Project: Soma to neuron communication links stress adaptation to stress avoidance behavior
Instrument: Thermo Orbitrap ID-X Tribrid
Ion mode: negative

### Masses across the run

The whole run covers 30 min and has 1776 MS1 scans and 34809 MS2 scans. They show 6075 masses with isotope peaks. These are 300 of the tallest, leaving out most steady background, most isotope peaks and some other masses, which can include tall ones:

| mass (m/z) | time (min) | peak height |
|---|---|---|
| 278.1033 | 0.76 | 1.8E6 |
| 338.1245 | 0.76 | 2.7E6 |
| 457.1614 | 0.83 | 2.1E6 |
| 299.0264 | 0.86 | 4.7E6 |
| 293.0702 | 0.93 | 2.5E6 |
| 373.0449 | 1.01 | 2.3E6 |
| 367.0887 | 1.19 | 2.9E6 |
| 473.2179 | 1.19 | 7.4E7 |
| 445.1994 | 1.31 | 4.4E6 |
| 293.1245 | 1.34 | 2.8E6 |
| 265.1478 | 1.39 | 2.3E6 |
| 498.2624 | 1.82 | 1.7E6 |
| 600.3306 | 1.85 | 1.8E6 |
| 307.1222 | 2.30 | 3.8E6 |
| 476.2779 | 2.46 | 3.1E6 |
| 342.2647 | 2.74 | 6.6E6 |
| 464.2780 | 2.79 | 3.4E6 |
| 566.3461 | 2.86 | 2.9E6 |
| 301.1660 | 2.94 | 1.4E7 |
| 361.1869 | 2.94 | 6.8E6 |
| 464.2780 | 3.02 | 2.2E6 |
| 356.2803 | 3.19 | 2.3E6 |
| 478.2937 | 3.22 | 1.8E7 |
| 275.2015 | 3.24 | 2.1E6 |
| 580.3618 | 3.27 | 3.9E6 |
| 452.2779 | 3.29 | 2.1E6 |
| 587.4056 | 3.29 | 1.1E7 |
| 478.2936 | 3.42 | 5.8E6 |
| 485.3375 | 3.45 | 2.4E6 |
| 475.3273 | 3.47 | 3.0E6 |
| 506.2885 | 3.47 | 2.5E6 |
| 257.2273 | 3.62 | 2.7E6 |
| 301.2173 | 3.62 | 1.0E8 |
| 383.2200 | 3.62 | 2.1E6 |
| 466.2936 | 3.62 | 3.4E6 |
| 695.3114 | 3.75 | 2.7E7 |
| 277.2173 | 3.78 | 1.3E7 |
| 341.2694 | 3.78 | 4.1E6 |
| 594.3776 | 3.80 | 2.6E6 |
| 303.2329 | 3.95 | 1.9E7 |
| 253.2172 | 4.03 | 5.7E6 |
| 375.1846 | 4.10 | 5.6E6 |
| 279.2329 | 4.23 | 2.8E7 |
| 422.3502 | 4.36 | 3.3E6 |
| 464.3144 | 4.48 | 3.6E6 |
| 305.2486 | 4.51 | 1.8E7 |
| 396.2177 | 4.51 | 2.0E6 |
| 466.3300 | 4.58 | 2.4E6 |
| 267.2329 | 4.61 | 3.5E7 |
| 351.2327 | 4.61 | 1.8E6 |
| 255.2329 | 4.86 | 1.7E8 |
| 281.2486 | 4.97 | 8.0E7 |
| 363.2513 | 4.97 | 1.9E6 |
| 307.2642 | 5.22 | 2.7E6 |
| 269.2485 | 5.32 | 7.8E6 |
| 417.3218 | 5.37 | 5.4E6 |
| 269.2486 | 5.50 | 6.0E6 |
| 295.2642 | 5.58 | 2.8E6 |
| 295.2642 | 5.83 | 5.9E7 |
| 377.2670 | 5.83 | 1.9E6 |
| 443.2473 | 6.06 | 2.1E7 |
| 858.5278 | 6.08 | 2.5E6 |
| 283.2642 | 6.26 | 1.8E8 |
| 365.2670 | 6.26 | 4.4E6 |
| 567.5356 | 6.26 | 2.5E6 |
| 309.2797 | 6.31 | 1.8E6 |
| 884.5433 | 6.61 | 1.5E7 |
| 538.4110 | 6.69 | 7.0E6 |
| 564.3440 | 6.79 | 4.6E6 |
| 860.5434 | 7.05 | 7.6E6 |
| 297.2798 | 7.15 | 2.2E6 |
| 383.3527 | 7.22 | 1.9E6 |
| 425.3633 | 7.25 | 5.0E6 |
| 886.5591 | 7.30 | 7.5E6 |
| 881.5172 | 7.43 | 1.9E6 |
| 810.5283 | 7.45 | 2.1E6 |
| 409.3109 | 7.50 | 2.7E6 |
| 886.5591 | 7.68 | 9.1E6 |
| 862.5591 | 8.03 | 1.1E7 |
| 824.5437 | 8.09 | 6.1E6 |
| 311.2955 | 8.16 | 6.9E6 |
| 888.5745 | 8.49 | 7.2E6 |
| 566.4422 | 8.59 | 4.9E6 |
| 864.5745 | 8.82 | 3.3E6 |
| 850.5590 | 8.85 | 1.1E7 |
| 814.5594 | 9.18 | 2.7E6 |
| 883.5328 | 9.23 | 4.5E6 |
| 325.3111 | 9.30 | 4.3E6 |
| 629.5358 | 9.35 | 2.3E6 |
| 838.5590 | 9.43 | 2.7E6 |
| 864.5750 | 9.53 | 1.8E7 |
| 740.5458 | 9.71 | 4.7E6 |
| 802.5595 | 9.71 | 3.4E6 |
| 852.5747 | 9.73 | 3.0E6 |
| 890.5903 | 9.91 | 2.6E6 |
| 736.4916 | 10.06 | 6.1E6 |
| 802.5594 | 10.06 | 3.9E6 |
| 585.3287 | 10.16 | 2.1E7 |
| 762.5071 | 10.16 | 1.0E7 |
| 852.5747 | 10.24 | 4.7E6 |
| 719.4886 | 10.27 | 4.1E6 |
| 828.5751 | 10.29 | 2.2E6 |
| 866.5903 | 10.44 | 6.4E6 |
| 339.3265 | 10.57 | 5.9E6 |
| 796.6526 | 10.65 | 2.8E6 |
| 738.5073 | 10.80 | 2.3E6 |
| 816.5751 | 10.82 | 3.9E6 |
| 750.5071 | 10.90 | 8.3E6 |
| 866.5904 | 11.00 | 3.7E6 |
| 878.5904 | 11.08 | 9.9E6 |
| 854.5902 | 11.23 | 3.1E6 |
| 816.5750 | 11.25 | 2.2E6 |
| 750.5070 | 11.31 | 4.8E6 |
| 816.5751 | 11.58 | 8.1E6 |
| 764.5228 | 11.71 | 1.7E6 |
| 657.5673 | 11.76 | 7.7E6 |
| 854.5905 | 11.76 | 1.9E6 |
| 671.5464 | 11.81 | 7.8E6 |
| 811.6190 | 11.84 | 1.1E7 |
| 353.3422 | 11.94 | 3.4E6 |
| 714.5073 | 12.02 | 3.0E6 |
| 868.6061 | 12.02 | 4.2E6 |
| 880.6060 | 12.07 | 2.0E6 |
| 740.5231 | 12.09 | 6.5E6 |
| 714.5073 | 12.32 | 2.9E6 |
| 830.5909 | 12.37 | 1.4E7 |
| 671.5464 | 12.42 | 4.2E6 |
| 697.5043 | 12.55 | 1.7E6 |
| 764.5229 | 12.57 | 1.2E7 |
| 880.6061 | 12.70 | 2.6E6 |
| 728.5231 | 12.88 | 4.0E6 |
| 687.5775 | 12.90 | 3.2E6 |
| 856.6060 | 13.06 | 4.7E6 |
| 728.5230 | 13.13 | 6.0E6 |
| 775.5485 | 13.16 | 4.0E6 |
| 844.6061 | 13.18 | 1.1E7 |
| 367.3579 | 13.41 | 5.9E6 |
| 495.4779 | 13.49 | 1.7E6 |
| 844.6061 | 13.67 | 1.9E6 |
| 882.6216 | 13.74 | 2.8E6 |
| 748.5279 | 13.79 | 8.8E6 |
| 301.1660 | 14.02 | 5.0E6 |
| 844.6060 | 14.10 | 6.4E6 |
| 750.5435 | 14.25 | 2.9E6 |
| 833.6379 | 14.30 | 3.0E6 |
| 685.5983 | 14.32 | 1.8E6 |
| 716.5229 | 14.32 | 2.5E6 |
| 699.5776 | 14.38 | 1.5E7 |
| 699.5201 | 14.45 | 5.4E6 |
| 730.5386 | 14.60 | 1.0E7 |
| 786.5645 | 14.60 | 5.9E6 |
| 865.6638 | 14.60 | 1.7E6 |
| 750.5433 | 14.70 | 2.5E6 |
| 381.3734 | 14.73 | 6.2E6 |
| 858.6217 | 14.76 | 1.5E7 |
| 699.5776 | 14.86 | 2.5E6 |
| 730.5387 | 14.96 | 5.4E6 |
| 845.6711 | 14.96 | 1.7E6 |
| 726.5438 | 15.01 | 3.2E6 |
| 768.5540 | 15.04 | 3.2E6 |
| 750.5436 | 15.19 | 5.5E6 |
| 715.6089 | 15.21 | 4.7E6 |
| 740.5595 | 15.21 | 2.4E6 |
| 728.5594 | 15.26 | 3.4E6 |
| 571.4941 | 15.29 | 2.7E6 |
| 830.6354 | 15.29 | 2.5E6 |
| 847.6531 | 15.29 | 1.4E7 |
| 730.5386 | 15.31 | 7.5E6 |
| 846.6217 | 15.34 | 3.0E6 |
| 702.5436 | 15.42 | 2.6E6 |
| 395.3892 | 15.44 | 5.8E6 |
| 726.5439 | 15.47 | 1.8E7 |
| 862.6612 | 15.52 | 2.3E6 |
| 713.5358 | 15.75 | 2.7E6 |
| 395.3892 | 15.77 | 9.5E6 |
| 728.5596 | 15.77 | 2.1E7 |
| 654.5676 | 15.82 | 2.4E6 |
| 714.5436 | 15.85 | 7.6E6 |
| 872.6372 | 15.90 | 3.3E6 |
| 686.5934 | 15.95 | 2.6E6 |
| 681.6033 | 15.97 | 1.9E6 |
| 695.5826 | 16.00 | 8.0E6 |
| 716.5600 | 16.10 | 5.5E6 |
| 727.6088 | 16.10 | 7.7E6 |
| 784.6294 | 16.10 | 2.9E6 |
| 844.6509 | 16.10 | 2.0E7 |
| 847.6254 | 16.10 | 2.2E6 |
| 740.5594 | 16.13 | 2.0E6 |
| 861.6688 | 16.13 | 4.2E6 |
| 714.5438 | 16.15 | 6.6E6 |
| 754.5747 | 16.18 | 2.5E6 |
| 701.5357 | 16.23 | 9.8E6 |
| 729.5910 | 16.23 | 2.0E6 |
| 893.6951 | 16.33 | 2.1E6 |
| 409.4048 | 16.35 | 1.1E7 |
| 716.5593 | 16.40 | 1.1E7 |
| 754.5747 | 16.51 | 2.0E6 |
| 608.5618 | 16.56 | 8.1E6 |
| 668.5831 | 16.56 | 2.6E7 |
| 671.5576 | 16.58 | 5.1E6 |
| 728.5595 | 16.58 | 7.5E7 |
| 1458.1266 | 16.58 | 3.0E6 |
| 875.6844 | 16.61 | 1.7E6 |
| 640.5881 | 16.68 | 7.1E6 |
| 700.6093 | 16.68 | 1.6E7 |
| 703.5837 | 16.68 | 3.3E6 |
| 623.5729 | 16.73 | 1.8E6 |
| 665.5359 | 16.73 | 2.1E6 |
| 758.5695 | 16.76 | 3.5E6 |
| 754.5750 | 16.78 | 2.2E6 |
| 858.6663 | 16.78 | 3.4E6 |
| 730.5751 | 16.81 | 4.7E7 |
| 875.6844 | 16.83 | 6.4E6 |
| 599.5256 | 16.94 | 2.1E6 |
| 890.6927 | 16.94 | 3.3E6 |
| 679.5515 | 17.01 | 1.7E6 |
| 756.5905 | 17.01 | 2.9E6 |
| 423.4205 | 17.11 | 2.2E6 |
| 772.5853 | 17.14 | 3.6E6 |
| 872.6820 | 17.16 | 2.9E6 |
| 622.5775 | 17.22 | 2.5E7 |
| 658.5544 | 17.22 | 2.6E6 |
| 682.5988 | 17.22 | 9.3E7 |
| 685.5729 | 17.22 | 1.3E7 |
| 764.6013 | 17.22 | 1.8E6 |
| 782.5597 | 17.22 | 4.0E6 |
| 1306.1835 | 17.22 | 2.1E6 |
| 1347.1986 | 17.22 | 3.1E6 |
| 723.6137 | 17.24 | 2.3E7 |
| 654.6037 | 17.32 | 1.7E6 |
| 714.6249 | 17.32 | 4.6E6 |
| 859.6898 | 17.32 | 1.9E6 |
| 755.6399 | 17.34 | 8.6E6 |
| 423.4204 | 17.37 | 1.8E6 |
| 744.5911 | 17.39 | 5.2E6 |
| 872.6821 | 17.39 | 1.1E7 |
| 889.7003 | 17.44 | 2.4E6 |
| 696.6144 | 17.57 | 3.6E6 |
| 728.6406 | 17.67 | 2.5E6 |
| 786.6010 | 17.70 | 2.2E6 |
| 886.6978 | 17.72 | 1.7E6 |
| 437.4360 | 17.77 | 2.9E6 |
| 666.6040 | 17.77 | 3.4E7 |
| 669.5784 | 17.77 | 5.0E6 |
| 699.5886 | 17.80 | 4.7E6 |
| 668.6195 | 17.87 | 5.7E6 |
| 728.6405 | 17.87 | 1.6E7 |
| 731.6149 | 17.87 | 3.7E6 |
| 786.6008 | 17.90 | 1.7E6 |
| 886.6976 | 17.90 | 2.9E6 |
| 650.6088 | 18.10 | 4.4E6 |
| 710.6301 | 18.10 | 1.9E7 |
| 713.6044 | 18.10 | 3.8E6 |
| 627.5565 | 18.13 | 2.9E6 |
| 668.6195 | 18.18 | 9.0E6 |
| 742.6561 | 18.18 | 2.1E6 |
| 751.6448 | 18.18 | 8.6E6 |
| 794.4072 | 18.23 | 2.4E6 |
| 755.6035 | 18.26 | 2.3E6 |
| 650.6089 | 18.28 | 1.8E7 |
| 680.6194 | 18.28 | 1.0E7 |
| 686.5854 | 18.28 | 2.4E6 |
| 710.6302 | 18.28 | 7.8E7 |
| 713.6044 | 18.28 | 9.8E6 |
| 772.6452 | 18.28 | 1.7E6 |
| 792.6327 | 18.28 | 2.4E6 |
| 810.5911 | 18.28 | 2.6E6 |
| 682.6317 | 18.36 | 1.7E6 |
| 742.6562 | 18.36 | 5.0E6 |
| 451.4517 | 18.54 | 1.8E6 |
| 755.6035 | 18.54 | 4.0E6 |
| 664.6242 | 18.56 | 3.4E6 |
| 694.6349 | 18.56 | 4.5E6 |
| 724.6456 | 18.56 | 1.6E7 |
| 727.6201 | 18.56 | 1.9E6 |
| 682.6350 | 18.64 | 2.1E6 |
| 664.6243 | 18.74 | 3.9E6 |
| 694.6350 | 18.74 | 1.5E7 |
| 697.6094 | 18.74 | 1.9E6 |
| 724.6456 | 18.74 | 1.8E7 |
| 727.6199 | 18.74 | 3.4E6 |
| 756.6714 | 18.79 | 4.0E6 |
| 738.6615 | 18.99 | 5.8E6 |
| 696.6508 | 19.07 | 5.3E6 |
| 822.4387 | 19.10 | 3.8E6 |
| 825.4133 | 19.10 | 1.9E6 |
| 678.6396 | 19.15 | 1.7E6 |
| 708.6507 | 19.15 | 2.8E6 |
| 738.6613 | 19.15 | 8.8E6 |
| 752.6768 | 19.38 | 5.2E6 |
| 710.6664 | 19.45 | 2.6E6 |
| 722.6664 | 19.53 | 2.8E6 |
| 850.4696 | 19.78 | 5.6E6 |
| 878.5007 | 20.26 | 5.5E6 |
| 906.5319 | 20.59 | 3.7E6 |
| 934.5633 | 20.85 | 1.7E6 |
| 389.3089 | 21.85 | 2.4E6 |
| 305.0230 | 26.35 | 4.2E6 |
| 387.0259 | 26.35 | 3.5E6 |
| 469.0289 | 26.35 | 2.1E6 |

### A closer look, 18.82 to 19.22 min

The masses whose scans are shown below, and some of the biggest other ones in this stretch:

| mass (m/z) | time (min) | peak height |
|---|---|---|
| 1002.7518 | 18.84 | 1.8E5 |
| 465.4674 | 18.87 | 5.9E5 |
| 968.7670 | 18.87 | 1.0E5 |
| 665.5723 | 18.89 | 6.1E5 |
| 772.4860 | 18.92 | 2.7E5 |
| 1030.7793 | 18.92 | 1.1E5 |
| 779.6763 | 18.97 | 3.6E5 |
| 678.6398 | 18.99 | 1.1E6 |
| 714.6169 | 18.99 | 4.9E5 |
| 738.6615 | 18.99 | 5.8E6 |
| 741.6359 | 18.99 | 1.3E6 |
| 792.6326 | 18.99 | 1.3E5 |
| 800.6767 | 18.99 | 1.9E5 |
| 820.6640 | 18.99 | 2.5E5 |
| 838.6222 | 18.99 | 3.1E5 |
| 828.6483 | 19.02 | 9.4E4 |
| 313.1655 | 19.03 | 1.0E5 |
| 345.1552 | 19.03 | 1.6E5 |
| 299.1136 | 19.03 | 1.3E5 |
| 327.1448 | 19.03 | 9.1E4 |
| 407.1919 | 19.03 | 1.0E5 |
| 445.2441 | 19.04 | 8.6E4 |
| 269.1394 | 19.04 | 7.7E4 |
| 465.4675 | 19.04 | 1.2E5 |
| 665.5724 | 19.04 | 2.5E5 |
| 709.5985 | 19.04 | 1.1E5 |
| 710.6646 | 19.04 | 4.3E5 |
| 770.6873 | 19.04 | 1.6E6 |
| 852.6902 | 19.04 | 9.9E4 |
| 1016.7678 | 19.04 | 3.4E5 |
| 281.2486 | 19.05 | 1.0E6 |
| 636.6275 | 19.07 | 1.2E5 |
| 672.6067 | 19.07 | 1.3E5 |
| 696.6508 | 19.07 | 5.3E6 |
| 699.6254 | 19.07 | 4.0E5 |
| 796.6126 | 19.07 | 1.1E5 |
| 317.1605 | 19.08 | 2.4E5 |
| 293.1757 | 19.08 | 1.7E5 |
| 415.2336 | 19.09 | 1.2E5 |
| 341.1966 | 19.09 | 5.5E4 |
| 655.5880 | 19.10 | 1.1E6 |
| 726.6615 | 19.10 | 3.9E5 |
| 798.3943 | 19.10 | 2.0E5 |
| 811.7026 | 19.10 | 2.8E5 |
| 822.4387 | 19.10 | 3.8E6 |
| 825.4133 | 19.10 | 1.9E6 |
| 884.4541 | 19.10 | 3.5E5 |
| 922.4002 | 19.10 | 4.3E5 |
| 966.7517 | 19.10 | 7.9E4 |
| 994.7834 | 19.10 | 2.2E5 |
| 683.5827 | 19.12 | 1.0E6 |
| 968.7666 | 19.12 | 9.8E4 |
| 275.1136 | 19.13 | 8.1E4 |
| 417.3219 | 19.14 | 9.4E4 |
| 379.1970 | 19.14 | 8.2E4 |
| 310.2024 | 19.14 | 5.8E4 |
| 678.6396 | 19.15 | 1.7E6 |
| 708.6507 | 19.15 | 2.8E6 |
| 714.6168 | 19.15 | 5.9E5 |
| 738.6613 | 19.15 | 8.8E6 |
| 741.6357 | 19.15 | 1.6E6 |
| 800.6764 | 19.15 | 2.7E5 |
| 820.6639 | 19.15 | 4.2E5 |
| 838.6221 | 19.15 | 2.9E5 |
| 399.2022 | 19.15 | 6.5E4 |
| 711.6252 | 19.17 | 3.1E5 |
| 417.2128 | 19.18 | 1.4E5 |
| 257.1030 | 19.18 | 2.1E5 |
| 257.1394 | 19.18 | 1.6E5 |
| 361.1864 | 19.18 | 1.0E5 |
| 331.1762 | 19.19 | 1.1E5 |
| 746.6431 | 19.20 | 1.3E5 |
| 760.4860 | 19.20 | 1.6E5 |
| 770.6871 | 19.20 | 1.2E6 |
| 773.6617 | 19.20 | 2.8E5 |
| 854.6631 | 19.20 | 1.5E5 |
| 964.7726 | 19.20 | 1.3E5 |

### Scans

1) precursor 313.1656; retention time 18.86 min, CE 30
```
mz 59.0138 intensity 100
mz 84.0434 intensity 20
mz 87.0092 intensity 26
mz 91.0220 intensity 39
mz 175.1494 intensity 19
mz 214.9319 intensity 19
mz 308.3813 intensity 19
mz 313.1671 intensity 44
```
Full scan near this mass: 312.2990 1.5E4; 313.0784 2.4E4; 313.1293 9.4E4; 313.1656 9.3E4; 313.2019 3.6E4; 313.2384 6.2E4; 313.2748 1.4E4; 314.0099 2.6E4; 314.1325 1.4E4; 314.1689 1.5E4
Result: Ion formula probably C16H25O6-. This scan alone may not settle the call. (p = 0.83) The spectrum may be mixed.
Peak formulas, by exact mass:
  313.1671 = C16H25O6- precursor
  175.1494 = C13H19-
  87.0092 = C3H3O3-
  59.0138 = C2H3O2-

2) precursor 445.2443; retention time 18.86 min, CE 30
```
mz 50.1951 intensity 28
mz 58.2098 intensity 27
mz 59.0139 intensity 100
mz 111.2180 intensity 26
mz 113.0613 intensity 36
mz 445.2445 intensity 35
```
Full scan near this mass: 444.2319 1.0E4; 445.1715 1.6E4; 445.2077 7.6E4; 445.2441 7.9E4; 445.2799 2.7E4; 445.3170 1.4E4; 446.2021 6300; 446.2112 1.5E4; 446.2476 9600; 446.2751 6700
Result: Ion formula probably C22H37O9-. (p = 0.75) The spectrum may be mixed.
Peak formulas, by exact mass:
  445.2445 = C22H37O9- precursor
  113.0613 = C6H9O2-
  59.0139 = C2H3O2-

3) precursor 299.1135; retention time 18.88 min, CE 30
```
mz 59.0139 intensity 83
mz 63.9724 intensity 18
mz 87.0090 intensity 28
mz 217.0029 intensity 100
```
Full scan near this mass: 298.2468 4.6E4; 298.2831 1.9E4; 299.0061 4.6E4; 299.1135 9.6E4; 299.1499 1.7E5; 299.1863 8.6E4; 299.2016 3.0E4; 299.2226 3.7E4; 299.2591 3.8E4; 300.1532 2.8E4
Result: Ion formula probably C14H19O7-. This scan alone may not settle the call. The spectrum may be mixed.

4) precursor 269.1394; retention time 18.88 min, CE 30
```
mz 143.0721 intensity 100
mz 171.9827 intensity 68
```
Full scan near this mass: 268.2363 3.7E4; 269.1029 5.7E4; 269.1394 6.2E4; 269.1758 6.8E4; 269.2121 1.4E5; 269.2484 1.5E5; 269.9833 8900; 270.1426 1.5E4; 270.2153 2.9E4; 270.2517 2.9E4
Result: Ion formula probably C14H21O5-. This scan alone may not settle the call. (p = 0.79) The spectrum may be mixed.
Peak formulas, by exact mass:
  143.0721 = C7H11O3-

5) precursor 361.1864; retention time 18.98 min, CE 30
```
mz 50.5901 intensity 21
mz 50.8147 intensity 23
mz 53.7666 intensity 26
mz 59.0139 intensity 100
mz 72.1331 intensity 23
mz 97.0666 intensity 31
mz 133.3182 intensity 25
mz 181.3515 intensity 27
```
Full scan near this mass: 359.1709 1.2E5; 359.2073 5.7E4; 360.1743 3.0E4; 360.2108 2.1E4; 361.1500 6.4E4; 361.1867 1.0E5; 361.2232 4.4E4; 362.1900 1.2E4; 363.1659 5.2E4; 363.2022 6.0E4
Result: The ion is C17H29O8-. This scan alone may not settle the call. Much of the strong signal is not assigned to this ion. The spectrum may be mixed.

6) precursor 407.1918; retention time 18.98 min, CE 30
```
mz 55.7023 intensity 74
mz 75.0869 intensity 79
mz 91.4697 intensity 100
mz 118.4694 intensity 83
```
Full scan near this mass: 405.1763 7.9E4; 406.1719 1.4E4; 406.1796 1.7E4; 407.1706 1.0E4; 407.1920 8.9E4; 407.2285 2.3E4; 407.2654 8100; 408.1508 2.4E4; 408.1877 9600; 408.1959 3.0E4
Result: Ion formula probably C18H31O10-. This scan alone may not settle the call. Much of the strong signal is not assigned to this ion.

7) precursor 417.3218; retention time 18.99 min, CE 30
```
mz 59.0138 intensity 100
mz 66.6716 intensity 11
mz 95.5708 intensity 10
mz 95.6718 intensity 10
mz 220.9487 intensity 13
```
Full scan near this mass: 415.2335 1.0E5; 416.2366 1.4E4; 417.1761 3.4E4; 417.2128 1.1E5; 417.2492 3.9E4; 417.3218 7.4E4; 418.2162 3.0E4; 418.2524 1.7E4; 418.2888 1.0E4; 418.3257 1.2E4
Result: The ion is C23H45O6-. This scan alone may not settle the call. (p = 0.95) The spectrum may be mixed.
Peak formulas, by exact mass:
  59.0138 = C2H3O2-

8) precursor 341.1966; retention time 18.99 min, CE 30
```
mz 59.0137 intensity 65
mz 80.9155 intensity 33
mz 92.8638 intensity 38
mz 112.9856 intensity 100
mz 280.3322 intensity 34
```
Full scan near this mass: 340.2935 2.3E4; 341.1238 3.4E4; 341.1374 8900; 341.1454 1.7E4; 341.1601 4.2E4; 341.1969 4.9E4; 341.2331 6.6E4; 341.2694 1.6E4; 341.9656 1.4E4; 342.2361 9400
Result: Ion formula probably C18H29O6-. Much of the strong signal is not assigned to this ion. The spectrum may be mixed.

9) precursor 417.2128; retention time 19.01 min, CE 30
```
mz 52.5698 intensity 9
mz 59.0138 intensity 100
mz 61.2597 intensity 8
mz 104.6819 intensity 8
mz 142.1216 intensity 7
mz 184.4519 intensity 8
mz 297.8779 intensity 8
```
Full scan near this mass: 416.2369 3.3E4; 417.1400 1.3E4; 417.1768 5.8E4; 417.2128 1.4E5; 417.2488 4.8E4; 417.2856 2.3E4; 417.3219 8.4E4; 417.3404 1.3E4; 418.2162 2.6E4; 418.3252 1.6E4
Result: The ion is C20H33O9-. This scan alone may not settle the call. (p = 0.95) The spectrum may be mixed.
Peak formulas, by exact mass:
  59.0138 = C2H3O2-

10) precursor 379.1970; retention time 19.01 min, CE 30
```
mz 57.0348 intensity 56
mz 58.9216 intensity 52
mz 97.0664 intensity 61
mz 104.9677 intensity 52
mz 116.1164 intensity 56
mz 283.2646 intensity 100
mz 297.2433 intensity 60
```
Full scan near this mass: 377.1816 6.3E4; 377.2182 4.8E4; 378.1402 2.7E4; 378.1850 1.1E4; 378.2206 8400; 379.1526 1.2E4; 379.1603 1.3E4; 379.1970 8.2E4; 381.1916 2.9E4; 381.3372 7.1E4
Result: Ion formula probably C17H31O9-. This scan alone may not settle the call. Much of the strong signal is not assigned to this ion.

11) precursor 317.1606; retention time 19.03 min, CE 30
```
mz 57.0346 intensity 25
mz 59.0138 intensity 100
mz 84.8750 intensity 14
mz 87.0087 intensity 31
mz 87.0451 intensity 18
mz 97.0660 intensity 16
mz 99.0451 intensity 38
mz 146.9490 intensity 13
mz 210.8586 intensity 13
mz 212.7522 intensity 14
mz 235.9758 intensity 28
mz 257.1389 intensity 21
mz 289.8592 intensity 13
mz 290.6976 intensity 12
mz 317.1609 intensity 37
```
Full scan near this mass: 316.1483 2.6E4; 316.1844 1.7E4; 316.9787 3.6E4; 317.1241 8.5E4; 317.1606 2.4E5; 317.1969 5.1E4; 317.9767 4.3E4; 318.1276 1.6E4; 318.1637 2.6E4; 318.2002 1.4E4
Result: Ion formula probably C15H25O7-. (p = 0.84).
Peak formulas, by exact mass:
  317.1609 = C15H25O7- precursor
  257.1389 = C13H21O5- (C2H4O2 lost)
  99.0451 = C5H7O2-
  97.0660 = C6H9O-
  87.0451 = C4H7O2-
  87.0087 = C3H3O3-
  59.0138 = C2H3O2-
  57.0346 = C3H5O-

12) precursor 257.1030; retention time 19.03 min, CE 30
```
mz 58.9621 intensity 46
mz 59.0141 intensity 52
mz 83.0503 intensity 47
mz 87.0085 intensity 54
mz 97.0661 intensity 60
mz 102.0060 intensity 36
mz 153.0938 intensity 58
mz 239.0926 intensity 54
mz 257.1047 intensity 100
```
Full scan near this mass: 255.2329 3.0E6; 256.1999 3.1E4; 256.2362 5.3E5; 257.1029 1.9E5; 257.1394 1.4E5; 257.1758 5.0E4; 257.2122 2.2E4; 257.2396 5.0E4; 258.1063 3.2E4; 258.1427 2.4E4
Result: Ion formula probably C12H17O6-. (p = 0.65) The spectrum may be mixed.
Structure candidates for C12H18O6 [M-H]-, most likely first:
  5,8-dioxododecanedioic acid, O=C(O)CCCC(=O)CCC(=O)CCCC(=O)O 0.16
  none of these 0.84
Peak formulas, by exact mass:
  257.1047 = C12H17O6- precursor
  239.0926 = C12H15O5- (H2O lost)
  97.0661 = C6H9O-
  87.0085 = C3H3O3-
  83.0503 = C5H7O-
  59.0141 = C2H3O2-

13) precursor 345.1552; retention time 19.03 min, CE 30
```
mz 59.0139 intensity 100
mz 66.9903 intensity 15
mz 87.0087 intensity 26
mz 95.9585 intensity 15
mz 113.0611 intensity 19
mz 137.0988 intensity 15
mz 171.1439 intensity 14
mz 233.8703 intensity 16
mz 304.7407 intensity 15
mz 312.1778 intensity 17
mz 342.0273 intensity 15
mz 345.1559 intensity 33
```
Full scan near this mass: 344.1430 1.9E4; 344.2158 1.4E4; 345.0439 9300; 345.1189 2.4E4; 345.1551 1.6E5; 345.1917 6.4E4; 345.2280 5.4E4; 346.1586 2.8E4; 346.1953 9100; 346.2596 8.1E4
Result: Ion formula probably C16H25O8-. (p = 0.59).
Peak formulas, by exact mass:
  345.1559 = C16H25O8- precursor
  113.0611 = C6H9O2-
  87.0087 = C3H3O3-
  59.0139 = C2H3O2-

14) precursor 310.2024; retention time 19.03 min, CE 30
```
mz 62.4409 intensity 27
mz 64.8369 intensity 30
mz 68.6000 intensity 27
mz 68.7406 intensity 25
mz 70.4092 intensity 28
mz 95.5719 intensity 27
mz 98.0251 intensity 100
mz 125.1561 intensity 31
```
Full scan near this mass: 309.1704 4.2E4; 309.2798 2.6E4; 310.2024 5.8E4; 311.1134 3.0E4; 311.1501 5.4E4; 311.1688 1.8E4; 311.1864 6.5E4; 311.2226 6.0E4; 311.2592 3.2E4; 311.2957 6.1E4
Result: Ion formula probably C17H28NO4-. This scan alone may not settle the call. Much of the strong signal is not assigned to this ion.

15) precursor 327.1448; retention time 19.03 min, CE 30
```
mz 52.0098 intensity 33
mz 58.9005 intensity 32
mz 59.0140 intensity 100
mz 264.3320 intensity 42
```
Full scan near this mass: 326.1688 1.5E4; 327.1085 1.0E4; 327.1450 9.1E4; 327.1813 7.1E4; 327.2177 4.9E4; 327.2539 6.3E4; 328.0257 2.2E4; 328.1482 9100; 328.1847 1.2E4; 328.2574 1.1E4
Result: Ion formula probably C16H23O7-. This scan alone may not settle the call. The spectrum may be mixed.

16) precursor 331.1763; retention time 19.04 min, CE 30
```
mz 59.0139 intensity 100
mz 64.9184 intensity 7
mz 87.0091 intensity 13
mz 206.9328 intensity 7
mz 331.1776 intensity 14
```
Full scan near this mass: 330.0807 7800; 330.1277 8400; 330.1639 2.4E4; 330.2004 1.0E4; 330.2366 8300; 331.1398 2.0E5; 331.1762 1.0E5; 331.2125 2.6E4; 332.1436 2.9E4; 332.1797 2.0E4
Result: The ion is C16H27O7-. This scan alone may not settle the call. (p = 0.95) The spectrum may be mixed.
Peak formulas, by exact mass:
  331.1776 = C16H27O7- precursor
  87.0091 = C3H3O3-
  59.0139 = C2H3O2-

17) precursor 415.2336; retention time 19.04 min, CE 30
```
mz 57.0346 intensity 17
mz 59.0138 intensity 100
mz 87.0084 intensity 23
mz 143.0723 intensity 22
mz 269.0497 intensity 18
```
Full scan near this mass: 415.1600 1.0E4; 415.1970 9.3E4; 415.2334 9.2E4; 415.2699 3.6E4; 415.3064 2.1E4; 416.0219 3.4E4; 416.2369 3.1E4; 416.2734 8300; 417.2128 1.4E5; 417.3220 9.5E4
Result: The ion is C21H35O8-. This scan alone may not settle the call. (p = 0.96) The spectrum may be mixed.
Peak formulas, by exact mass:
  143.0723 = C7H11O3-
  87.0084 = C3H3O3-
  59.0138 = C2H3O2-
  57.0346 = C3H5O-

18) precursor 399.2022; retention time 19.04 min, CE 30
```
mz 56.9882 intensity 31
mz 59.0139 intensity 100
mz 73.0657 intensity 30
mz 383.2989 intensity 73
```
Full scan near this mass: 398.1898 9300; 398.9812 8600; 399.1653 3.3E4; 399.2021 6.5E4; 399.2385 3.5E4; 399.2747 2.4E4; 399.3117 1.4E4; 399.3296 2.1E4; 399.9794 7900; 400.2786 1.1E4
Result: Ion formula probably C20H31O8-. (p = 0.66) The spectrum may be mixed.
Peak formulas, by exact mass:
  73.0657 = C4H9O-
  59.0139 = C2H3O2-

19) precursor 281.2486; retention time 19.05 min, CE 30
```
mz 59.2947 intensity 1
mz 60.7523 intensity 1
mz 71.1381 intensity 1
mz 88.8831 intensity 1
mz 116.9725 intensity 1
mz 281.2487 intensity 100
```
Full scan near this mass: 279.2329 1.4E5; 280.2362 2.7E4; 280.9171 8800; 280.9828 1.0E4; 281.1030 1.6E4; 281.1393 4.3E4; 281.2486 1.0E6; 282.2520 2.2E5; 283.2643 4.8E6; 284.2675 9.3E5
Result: Ion formula probably C18H33O2-. This scan alone may not settle the call.

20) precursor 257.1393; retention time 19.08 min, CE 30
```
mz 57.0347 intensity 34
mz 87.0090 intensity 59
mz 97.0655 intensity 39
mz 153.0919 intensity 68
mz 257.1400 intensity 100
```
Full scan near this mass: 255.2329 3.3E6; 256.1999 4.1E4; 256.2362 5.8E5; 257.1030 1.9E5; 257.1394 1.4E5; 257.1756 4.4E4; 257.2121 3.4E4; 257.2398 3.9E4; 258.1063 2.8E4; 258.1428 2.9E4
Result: The ion is C13H21O5-. (p = 0.97).
Peak formulas, by exact mass:
  257.1400 = C13H21O5- precursor
  153.0919 = C9H13O2-
  97.0655 = C6H9O-
  87.0090 = C3H3O3-
  57.0347 = C3H5O-

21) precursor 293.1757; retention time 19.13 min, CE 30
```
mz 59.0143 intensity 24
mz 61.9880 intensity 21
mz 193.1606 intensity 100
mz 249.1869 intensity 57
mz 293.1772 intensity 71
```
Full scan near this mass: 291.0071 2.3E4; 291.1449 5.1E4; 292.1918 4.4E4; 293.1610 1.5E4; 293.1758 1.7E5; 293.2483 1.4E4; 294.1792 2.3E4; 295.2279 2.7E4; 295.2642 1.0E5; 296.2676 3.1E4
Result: The ion is C17H25O4-. (p = 0.99).
Peak formulas, by exact mass:
  293.1772 = C17H25O4- precursor
  249.1869 = C16H25O2- (CO2 lost)
  193.1606 = C13H21O-
  59.0143 = C2H3O2-

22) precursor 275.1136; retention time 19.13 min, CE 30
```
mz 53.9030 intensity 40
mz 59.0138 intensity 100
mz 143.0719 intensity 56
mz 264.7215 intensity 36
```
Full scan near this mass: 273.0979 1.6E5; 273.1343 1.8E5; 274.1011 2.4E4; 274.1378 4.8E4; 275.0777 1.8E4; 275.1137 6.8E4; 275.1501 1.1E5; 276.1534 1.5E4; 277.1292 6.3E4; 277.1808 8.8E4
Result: The ion is C12H19O7-. (p = 0.91).
Peak formulas, by exact mass:
  143.0719 = C7H11O3-
  59.0138 = C2H3O2-

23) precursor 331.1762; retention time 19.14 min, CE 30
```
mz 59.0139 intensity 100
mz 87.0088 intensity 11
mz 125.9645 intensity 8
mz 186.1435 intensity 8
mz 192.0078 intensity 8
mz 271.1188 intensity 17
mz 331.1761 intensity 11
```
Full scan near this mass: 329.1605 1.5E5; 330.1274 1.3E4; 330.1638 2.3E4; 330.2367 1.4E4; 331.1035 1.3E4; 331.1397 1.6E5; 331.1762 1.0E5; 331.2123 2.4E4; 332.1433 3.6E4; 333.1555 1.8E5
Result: The ion is C16H27O7-. (p = 0.98).
Peak formulas, by exact mass:
  331.1761 = C16H27O7- precursor
  271.1188 = C13H19O6- (C3H8O lost)
  87.0088 = C3H3O3-
  59.0139 = C2H3O2-

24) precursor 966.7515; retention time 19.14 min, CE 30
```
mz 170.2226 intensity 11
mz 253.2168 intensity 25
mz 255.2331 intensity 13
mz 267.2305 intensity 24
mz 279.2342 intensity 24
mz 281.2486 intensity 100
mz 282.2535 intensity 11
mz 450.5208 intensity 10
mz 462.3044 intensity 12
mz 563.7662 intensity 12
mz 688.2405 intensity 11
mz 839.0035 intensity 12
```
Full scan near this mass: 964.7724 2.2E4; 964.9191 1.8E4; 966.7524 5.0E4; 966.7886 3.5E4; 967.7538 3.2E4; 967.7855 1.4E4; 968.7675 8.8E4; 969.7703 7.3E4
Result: Ion formula probably C56H105NO9P-. This spectrum alone may not be enough to confirm it. (p = 0.66).
Peak formulas, by exact mass:
  281.2486 = C18H33O2-
  255.2331 = C16H31O2-
  253.2168 = C16H29O2-

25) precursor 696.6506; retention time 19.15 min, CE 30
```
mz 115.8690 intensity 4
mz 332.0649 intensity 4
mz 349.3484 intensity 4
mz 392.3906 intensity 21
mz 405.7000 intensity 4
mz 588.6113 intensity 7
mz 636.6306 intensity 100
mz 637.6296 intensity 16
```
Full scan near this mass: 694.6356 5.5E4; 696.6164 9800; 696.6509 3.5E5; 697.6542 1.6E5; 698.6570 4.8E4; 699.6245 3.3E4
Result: [M+CH3COO]- of Cer 41:0;O2, C41H83NO3. (p = 0.96).
Peak formulas, by exact mass:
  636.6306 = C41H82NO3- (C2H4O2 lost)
  392.3906 = C26H50NO-

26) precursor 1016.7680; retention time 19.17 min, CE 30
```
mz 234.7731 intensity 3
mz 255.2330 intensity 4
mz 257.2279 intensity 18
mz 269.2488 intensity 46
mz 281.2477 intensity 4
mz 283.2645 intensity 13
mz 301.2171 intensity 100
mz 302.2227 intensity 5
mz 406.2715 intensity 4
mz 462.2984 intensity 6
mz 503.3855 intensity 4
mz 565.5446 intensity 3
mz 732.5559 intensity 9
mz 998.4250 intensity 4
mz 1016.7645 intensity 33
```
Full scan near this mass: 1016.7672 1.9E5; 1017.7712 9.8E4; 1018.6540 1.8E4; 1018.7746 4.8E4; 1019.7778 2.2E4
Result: Ion C60H107NO9P-, likely [M-H]- of C60H108NO9P; structure open. (p = 0.97). Likely class: Glycerophospholipids.
Structure candidates for C60H108NO9P [M-H]-, most likely first:
  CCC=CCC=CCC=CCC=CCC=CCCCC(=O)OC(COC(=O)CCCCCCCCCCCCCCCC)COP(=O)(O)OCCNC(=O)CCCCCCCCCCCCCCCCC 0.50
  CCC=CCC=CCC=CCC=CCC=CCCCC(=O)OCC(COP(=O)(O)OCCNC(=O)CCCCCCCCCCCCCCCCC)OC(=O)CCCCCCCCCCCCCCCC 0.15
  none of these 0.35
Peak formulas, by exact mass:
  1016.7645 = C60H107NO9P- precursor
  732.5559 = C40H79NO8P-
  462.2984 = C23H45NO6P-
  301.2171 = C20H29O2-
  283.2645 = C18H35O2-
  269.2488 = C17H33O2-
  257.2279 = C19H29-
  255.2330 = C16H31O2-

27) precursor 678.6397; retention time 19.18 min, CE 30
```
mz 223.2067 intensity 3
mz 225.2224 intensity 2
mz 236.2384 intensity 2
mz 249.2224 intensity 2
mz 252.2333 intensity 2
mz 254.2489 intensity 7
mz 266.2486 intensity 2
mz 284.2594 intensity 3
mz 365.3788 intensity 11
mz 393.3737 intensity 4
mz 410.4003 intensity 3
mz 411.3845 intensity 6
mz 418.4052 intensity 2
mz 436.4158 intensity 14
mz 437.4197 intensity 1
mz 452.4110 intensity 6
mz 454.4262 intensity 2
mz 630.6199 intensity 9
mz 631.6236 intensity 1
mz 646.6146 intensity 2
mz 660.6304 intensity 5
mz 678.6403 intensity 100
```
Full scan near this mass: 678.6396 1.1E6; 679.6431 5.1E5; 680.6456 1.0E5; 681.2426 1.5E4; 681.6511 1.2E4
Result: The ion is C43H84NO4-. (p = 1.00).
Peak formulas, by exact mass:
  678.6403 = C43H84NO4- precursor
  660.6304 = C43H82NO3- (H2O lost)
  646.6146 = C42H80NO3- (CH4O lost)
  630.6199 = C42H80NO2- (CH4O2 lost)
  454.4262 = C28H56NO3-
  452.4110 = C28H54NO3-
  436.4158 = C28H54NO2-
  418.4052 = C28H52NO-
  411.3845 = C26H51O3-
  410.4003 = C26H52NO2-
  393.3737 = C26H49O2-
  365.3788 = C25H49O-
  284.2594 = C17H34NO2-
  266.2486 = C17H32NO-
  254.2489 = C16H32NO-
  252.2333 = C16H30NO-
  249.2224 = C17H29O-
  236.2384 = C16H30N-
  225.2224 = C15H29O-
  223.2067 = C15H27O-

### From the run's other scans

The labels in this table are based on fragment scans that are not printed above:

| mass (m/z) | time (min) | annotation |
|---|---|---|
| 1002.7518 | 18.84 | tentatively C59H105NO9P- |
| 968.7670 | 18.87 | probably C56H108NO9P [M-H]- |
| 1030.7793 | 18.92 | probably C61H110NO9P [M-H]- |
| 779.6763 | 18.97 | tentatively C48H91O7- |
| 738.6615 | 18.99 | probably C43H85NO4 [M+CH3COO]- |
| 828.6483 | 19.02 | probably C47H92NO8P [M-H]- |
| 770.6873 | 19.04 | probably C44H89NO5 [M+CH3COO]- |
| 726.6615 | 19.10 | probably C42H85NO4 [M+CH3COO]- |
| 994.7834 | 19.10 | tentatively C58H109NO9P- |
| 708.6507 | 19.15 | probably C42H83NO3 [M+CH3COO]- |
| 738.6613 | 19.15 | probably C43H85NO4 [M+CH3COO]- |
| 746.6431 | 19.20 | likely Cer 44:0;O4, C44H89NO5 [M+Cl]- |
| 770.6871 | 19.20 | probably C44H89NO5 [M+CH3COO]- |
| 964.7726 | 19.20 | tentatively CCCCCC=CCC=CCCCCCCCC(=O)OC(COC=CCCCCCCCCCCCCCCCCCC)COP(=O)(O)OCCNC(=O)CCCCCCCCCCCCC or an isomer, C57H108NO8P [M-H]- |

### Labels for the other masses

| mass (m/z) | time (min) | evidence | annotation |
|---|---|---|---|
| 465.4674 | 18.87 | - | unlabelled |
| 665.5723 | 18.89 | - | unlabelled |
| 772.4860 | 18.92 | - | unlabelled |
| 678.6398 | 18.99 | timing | probably [M-H]- of the molecule that gives 738.6615 (C43H85NO4) |
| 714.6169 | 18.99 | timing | probably [M+Cl]- of the molecule that gives 738.6615 (C43H85NO4) |
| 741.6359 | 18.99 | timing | probably [M+NO3]- of the molecule that gives 738.6615 (C43H85NO4) |
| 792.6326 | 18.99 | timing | probably [M+CF3COO]- of the molecule that gives 738.6615 (C43H85NO4) |
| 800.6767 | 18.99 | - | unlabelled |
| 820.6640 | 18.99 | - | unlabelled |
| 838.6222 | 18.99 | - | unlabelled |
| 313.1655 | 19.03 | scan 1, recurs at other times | tentatively C16H25O6- (the spectrum may be mixed) (perhaps background, or a peak's tail) |
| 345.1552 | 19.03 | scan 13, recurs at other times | tentatively C16H25O8- (perhaps background, or a peak's tail) |
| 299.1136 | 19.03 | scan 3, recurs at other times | tentatively C14H19O7- (the spectrum may be mixed) (perhaps background, or a peak's tail) |
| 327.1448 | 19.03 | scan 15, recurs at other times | tentatively C16H23O7- (the spectrum may be mixed) (perhaps background, or a peak's tail) |
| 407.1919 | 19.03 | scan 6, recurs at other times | tentatively C18H31O10- (the spectrum may be mixed) (perhaps background, or a peak's tail) |
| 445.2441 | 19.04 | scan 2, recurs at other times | tentatively C22H37O9- (the spectrum may be mixed) (perhaps background, or a peak's tail) |
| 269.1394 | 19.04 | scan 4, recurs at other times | tentatively C14H21O5- (the spectrum may be mixed) (perhaps background, or a peak's tail) |
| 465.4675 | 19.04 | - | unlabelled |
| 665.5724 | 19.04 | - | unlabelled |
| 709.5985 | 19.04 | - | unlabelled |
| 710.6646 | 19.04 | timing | probably [M-H]- of the molecule that gives 770.6873 (C44H89NO5) |
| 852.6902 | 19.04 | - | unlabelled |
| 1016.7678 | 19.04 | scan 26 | probably C60H108NO9P [M-H]- |
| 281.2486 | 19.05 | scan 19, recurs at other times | tentatively C18H33O2- (perhaps background, or a peak's tail) |
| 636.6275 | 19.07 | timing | probably [M-H]- of the molecule that gives 696.6508 (Cer 41:0;O2) |
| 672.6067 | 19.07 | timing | probably [M+Cl]- of the molecule that gives 696.6508 (Cer 41:0;O2) |
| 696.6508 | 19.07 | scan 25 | Cer 41:0;O2, C41H83NO3 [M+CH3COO]- |
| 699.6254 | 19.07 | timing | probably [M+NO3]- of the molecule that gives 696.6508 (Cer 41:0;O2) |
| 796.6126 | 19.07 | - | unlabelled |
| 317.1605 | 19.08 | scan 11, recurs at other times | tentatively C15H25O7- (perhaps background, or a peak's tail) |
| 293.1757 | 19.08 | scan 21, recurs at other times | C17H25O4- (perhaps background, or a peak's tail) |
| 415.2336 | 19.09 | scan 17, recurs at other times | probably C21H35O8- (the spectrum may be mixed) (perhaps background, or a peak's tail) |
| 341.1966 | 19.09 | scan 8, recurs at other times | tentatively C18H29O6- (the spectrum may be mixed) (perhaps background, or a peak's tail) |
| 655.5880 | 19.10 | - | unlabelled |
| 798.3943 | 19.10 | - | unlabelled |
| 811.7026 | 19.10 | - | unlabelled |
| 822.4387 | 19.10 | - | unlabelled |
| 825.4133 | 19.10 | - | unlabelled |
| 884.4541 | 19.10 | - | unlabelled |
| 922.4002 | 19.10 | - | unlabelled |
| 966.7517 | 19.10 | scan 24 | tentatively C56H105NO9P- |
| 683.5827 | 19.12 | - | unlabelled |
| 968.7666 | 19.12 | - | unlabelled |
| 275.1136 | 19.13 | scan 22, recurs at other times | C12H19O7- (perhaps background, or a peak's tail) |
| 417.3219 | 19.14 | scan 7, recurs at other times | probably C23H45O6- (the spectrum may be mixed) (perhaps background, or a peak's tail) |
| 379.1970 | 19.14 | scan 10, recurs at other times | tentatively C17H31O9- (the spectrum may be mixed) (perhaps background, or a peak's tail) |
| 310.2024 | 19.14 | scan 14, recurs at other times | tentatively C17H28NO4- (the spectrum may be mixed) (perhaps background, or a peak's tail) |
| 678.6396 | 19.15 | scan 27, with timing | probably [M-H]- of the molecule that gives 738.6613 (C43H85NO4) |
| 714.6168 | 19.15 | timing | probably [M+Cl]- of the molecule that gives 738.6613 (C43H85NO4) |
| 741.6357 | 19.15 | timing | probably [M+NO3]- of the molecule that gives 738.6613 (C43H85NO4) |
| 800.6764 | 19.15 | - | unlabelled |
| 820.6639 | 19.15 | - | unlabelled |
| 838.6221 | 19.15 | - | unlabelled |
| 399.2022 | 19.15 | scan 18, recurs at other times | tentatively C20H31O8- (the spectrum may be mixed) (perhaps background, or a peak's tail) |
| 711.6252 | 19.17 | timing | probably [M+NO3]- of the molecule that gives 708.6507 (C42H83NO3) |
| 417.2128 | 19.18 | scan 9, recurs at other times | probably C20H33O9- (the spectrum may be mixed) (perhaps background, or a peak's tail) |
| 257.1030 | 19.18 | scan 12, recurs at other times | tentatively C12H17O6- (the spectrum may be mixed) (perhaps background, or a peak's tail) |
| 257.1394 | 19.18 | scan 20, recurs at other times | C13H21O5- (perhaps background, or a peak's tail) |
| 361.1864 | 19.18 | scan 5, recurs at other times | probably C17H29O8- (the spectrum may be mixed) (perhaps background, or a peak's tail) |
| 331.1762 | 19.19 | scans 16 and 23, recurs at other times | probably C16H27O7- (the spectrum may be mixed) (perhaps background, or a peak's tail) |
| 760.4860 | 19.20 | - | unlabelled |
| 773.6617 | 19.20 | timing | probably [M+NO3]- of the molecule that gives 746.6431 (likely Cer 44:0;O4) |
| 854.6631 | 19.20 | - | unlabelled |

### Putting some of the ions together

- At 18.99 min, 5 masses probably come from one molecule, C43H85NO4: 738.6615 [M+CH3COO]-, 678.6398 [M-H]-, 714.6169 [M+Cl]-, 741.6359 [M+NO3]- and 792.6326 [M+CF3COO]-.
- At 19.04 min, 2 masses probably come from one molecule, C44H89NO5: 770.6873 [M+CH3COO]- and 710.6646 [M-H]-.
- At 19.07 min, 4 masses probably come from one molecule, Cer 41:0;O2 (C41H83NO3): 696.6508 [M+CH3COO]-, 636.6275 [M-H]-, 672.6067 [M+Cl]- and 699.6254 [M+NO3]-.
- At 19.15 min, 4 masses probably come from one molecule, C43H85NO4: 738.6613 [M+CH3COO]-, 678.6396 [M-H]-, 714.6168 [M+Cl]- and 741.6357 [M+NO3]-.
- At 19.15 min, 2 masses probably come from one molecule, C42H83NO3: 708.6507 [M+CH3COO]- and 711.6252 [M+NO3]-.
- At 19.20 min, 2 masses probably come from one molecule, likely Cer 44:0;O4 (C44H89NO5): 746.6431 [M+Cl]- and 773.6617 [M+NO3]-.